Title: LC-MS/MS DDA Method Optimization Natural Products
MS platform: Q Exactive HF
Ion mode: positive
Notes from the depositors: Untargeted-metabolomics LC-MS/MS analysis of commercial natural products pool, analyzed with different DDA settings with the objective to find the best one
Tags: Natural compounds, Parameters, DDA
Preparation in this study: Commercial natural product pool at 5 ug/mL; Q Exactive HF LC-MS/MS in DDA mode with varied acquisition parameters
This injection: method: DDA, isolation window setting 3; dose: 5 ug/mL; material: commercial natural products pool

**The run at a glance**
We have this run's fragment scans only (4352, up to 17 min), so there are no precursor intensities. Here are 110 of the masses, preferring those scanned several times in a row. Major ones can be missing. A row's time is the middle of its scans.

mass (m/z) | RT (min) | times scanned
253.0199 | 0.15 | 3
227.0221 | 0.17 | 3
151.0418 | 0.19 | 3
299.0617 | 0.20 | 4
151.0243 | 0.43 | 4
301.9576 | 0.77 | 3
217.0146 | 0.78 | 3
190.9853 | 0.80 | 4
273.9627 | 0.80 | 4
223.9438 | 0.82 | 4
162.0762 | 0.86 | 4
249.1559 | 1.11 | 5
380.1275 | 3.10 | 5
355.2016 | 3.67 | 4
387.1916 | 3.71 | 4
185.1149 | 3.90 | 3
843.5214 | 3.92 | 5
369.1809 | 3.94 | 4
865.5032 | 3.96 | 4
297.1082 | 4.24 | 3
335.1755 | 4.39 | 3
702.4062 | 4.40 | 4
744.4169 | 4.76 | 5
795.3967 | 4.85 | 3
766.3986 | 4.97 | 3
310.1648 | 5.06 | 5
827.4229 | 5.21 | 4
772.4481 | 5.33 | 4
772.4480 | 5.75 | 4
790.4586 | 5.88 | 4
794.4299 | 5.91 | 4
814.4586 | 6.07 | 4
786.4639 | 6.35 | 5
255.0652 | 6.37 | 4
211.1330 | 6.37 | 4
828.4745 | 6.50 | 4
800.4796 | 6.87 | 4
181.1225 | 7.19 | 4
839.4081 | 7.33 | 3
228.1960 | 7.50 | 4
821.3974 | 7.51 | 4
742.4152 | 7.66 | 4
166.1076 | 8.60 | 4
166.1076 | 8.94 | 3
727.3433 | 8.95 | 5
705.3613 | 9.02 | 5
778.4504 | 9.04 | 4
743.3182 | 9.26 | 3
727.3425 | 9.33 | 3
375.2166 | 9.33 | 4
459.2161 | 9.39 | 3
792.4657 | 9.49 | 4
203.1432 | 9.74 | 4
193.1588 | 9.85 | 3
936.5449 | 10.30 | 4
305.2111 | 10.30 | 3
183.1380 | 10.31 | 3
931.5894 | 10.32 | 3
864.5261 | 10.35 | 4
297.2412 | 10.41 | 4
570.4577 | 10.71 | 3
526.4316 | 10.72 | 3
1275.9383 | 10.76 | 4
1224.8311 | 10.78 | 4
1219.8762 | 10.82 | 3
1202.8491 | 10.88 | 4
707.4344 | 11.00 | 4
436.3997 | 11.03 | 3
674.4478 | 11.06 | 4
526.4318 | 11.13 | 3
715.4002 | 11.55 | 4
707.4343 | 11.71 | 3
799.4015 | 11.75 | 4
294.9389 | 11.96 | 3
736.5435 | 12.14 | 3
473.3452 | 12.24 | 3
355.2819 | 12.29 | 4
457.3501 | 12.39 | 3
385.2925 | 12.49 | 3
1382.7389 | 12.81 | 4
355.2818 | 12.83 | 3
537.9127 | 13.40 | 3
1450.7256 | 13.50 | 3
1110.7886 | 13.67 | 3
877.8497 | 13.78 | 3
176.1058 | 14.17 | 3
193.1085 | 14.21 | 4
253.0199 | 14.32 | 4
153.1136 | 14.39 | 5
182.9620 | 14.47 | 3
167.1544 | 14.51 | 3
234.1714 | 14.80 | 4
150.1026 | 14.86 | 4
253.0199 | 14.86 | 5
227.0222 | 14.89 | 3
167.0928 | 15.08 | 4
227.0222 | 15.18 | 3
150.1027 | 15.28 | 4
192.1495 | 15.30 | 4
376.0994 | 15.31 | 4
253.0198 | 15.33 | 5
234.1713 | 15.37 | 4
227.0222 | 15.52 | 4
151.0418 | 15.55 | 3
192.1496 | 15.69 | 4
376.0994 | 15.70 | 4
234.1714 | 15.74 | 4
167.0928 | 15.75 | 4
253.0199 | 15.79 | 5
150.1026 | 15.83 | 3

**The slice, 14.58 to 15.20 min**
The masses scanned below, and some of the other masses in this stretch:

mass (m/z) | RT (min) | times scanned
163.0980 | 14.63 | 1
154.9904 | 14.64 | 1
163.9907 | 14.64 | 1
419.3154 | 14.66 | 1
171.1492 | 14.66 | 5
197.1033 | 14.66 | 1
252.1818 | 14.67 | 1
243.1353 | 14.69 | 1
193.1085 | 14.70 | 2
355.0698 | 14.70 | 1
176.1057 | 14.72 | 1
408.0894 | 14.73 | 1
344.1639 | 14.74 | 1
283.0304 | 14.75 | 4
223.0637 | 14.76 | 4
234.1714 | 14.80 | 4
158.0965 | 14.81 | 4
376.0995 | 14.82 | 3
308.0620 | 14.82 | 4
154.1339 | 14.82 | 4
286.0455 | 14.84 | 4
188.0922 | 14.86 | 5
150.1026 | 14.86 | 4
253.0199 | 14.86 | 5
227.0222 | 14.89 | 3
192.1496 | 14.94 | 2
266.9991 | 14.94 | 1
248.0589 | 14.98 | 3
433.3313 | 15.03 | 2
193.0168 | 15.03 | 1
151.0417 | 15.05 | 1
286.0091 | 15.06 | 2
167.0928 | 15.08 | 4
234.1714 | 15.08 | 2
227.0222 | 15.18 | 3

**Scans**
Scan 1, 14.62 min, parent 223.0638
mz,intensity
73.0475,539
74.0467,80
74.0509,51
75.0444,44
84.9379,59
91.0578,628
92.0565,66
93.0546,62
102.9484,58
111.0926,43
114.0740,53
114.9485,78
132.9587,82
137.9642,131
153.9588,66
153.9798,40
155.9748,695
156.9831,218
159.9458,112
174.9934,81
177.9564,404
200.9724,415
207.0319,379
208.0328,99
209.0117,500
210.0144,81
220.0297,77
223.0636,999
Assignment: Reads as inorganic or metal-containing ion. A better scan would help confirm this.

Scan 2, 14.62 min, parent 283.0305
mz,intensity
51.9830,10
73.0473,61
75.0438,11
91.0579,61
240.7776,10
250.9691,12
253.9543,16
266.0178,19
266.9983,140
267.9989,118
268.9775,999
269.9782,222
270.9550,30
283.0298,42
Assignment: Reads as inorganic or metal-containing ion.

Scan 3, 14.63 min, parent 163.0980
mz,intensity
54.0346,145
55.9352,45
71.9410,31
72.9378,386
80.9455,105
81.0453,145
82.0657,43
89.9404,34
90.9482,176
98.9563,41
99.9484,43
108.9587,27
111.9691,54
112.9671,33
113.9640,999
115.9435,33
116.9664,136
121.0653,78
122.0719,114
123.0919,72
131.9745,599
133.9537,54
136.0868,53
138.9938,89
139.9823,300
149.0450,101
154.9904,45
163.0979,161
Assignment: Composition C8H11N4+; not identified further. A better scan would help confirm this. Much of the strong signal is not assigned to this ion.

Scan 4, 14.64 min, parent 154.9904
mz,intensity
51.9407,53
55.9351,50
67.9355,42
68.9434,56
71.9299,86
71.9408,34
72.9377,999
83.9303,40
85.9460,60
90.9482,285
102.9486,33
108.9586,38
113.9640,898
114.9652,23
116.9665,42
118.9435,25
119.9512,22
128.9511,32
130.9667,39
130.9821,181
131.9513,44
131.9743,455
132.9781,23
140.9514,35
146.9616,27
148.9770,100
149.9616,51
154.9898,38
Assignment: Reads as inorganic or metal-containing ion.

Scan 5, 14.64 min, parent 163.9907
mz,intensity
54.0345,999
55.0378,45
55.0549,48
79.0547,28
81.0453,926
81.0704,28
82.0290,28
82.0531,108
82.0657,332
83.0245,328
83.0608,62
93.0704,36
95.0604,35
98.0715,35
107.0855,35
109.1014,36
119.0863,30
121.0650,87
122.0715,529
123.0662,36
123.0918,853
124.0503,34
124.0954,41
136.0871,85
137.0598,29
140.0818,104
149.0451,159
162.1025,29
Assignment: Reads as inorganic or metal-containing ion. A better scan would help confirm this.

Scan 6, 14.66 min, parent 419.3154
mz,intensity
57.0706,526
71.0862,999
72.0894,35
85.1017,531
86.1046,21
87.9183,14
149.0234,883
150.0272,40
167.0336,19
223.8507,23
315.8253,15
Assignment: C26H43O4+; most likely C26H42O4 as [M+H]+. No structure assigned.
Peak formulas, by exact mass:
57.0706: C4H9+
71.0862: C5H11+
85.1017: C6H13+
149.0234: C8H5O3+

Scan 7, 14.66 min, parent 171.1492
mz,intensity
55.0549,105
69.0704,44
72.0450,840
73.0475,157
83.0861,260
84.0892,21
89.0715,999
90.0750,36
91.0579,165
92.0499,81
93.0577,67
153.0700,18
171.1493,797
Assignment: Tentatively 3-Cyclohexyl-1,1-dimethylurea, CN(C)C(=O)NC1CCCCC1 or a related isomer (C9H18N2O, [M+H]+).
Peak formulas, by exact mass:
55.0549: C4H7+
69.0704: C5H9+
72.0450: C3H6NO+ (loss of C6H13N)
83.0861: C6H11+ (loss of C3H8N2O)
89.0715: C3H9N2O+ (loss of C6H10)
92.0499: C6H6N+
171.1493: C9H19N2O+ precursor
Candidates for C9H18N2O [M+H]+, with the chance of each:
3-Cyclohexyl-1,1-dimethylurea, CN(C)C(=O)NC1CCCCC1 0.38
other 0.62

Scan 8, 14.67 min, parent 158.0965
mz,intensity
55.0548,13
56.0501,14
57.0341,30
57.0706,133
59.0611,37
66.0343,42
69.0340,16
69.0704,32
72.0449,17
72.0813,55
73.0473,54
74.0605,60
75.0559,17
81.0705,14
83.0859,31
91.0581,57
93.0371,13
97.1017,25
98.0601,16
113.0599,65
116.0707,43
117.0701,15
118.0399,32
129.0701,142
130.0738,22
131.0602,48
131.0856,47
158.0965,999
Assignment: Composition C11H12N+; not identified further.

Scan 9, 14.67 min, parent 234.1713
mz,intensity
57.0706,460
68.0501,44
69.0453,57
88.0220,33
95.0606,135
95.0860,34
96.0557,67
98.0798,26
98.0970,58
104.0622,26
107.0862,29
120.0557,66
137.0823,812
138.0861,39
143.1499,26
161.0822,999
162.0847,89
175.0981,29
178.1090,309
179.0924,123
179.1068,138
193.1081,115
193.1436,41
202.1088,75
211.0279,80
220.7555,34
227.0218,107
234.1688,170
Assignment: C12H20N5+; most likely C12H19N5 as [M+H]+. No structure assigned.
Peak formulas, by exact mass:
57.0706: C4H9+
68.0501: C4H6N+
69.0453: C3H5N2+
95.0606: C5H7N2+
96.0557: C4H6N3+
98.0970: C6H12N+
120.0557: C6H6N3+
137.0823: C6H9N4+ (loss of C6H11N)
161.0822: C8H9N4+ (loss of C4H11N)
178.1090: C8H12N5+ (loss of C4H8)

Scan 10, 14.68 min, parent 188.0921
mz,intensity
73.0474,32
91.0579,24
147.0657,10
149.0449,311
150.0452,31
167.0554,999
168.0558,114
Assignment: Reads as siloxane background ion.

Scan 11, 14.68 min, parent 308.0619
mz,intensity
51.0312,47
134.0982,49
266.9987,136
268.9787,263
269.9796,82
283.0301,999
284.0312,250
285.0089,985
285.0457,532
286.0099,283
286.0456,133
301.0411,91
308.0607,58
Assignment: Reads as metal adduct ion.

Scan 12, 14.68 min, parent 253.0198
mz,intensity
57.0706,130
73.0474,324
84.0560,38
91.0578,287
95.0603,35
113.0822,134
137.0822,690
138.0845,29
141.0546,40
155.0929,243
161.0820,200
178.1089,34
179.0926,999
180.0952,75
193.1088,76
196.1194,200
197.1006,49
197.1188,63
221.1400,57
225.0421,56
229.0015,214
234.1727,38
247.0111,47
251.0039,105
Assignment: Likely iron adduct ion: FeC7H17O4S+. A better scan would help confirm this.

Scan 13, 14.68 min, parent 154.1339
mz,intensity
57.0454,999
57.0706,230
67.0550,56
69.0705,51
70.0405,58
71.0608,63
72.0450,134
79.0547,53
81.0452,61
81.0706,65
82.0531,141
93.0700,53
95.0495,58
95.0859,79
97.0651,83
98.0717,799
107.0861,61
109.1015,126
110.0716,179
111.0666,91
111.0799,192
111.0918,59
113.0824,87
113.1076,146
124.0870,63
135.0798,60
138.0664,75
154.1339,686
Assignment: C8H16N3+; most likely C8H15N3 as [M+H]+. No structure assigned.
Peak formulas, by exact mass:
57.0454: C2H5N2+ (loss of C6H11N)
57.0706: C4H9+ (loss of C4H7N3)
67.0550: C5H7+ (loss of C3H9N3)
69.0705: C5H9+ (loss of C3H7N3)
71.0608: C3H7N2+ (loss of C5H9N)
79.0547: C6H7+ (loss of C2H9N3)
81.0452: C4H5N2+ (loss of C4H11N)
81.0706: C6H9+ (loss of C2H7N3)
93.0700: C7H9+ (loss of CH7N3)
95.0859: C7H11+ (loss of CH5N3)
98.0717: C4H8N3+ (loss of C4H8)
110.0716: C5H8N3+ (loss of C3H8)
111.0918: C6H11N2+ (loss of C2H5N)
113.1076: C6H13N2+ (loss of C2H3N)
124.0870: C6H10N3+ (loss of C2H6)
154.1339: C8H16N3+ precursor

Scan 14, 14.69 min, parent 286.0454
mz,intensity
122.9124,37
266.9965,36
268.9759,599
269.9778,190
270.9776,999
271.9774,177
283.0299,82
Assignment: Reads as inorganic or metal-containing ion.

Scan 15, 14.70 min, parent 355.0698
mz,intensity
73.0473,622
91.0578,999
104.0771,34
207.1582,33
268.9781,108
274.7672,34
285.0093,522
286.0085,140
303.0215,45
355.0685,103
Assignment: Reads as siloxane background ion.

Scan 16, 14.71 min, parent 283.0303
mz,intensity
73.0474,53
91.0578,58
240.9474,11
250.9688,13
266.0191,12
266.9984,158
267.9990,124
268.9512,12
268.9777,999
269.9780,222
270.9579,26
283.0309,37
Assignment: Reads as inorganic or metal-containing ion.

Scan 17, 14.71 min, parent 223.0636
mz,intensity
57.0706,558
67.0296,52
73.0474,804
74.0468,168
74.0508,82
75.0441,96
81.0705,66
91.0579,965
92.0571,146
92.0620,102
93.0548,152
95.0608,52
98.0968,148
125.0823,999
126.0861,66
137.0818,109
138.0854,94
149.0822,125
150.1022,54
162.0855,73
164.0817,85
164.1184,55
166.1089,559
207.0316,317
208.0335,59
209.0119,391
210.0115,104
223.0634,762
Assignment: Reads as siloxane background ion. A better scan would help confirm this.

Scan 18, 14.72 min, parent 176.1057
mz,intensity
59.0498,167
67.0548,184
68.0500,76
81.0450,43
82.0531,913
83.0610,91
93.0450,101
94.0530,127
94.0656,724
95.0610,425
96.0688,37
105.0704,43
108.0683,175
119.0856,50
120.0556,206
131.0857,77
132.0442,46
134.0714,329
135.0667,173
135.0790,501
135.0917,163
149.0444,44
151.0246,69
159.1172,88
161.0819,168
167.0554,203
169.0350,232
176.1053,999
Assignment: By mass alone: 135.0917 C8H11N2+, 135.0667 C6H7N4+, 134.0714 C7H8N3+, 131.0857 C10H11+, 120.0556 C6H6N3+, 119.0856 C9H11+, 94.0656 C6H8N+, 68.0500 C4H6N+, 67.0548 C5H7+.

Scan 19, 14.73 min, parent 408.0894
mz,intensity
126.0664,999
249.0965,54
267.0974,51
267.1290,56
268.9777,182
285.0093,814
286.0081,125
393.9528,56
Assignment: Reads as siloxane background ion.

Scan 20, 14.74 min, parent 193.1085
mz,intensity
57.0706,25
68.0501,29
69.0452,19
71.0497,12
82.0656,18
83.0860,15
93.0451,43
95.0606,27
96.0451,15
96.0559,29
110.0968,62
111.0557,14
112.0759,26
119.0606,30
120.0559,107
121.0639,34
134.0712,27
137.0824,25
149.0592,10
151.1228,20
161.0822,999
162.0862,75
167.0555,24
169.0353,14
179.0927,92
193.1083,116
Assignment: C9H13N4O+; most likely C9H12N4O as [M+H]+. No structure assigned.
Peak formulas, by exact mass:
93.0451: C5H5N2+
110.0968: C7H12N+ (loss of C2HN3O)
120.0559: C6H6N3+ (loss of C3H7NO)
161.0822: C8H9N4+ (loss of CH4O)
179.0927: C8H11N4O+ (loss of CH2)
193.1083: C9H13N4O+ precursor

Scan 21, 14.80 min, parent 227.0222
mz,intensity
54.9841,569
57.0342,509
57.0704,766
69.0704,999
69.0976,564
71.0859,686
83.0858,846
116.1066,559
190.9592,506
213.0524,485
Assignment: Reads as siloxane background ion. A better scan would help confirm this.

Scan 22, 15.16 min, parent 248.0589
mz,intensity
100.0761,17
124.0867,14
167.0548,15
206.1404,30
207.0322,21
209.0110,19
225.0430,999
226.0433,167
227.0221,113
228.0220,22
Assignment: Reads as siloxane background ion.

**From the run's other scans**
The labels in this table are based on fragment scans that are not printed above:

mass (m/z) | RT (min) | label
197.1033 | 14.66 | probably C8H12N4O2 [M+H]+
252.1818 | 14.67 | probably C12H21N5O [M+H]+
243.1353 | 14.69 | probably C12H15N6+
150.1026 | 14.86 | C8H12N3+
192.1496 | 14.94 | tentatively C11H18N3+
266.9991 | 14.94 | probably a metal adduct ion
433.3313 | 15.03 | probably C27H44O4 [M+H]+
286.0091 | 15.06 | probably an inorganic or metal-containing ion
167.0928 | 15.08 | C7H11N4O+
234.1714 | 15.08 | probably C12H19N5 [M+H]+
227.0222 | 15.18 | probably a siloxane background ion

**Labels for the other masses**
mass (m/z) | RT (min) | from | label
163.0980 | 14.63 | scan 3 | probably C8H11N4+ (the spectrum may be mixed)
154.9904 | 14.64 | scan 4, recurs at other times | probably an inorganic or metal-containing ion (perhaps background, or a peak's tail)
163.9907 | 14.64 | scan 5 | probably an inorganic or metal-containing ion
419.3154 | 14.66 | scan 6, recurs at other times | probably C26H42O4 [M+H]+ (perhaps background, or a peak's tail)
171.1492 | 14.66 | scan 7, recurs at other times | tentatively 3-Cyclohexyl-1,1-dimethylurea or an isomer, C9H18N2O [M+H]+ (perhaps background, or a peak's tail)
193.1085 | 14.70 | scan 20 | probably C9H12N4O [M+H]+
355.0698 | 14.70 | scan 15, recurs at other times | probably a siloxane background ion (perhaps background, or a peak's tail)
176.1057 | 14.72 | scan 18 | no label
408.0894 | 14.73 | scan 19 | probably a siloxane background ion
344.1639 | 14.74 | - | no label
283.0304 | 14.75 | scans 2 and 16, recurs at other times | probably an inorganic or metal-containing ion (perhaps background, or a peak's tail)
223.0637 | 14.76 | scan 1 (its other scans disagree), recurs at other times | probably an inorganic or metal-containing ion (perhaps background, or a peak's tail)
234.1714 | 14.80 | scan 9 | probably C12H19N5 [M+H]+
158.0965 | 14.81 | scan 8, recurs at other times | probably C11H12N+ (perhaps background, or a peak's tail)
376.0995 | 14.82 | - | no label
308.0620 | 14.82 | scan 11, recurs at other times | probably a metal adduct ion (perhaps background, or a peak's tail)
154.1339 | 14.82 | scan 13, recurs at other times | probably C8H15N3 [M+H]+ (perhaps background, or a peak's tail)
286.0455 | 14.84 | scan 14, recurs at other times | probably an inorganic or metal-containing ion (perhaps background, or a peak's tail)
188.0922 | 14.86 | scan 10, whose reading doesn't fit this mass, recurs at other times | no label (perhaps background, or a peak's tail)
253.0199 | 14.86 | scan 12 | probably an iron adduct ion
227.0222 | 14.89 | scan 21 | probably a siloxane background ion
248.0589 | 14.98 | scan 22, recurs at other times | probably a siloxane background ion (perhaps background, or a peak's tail)
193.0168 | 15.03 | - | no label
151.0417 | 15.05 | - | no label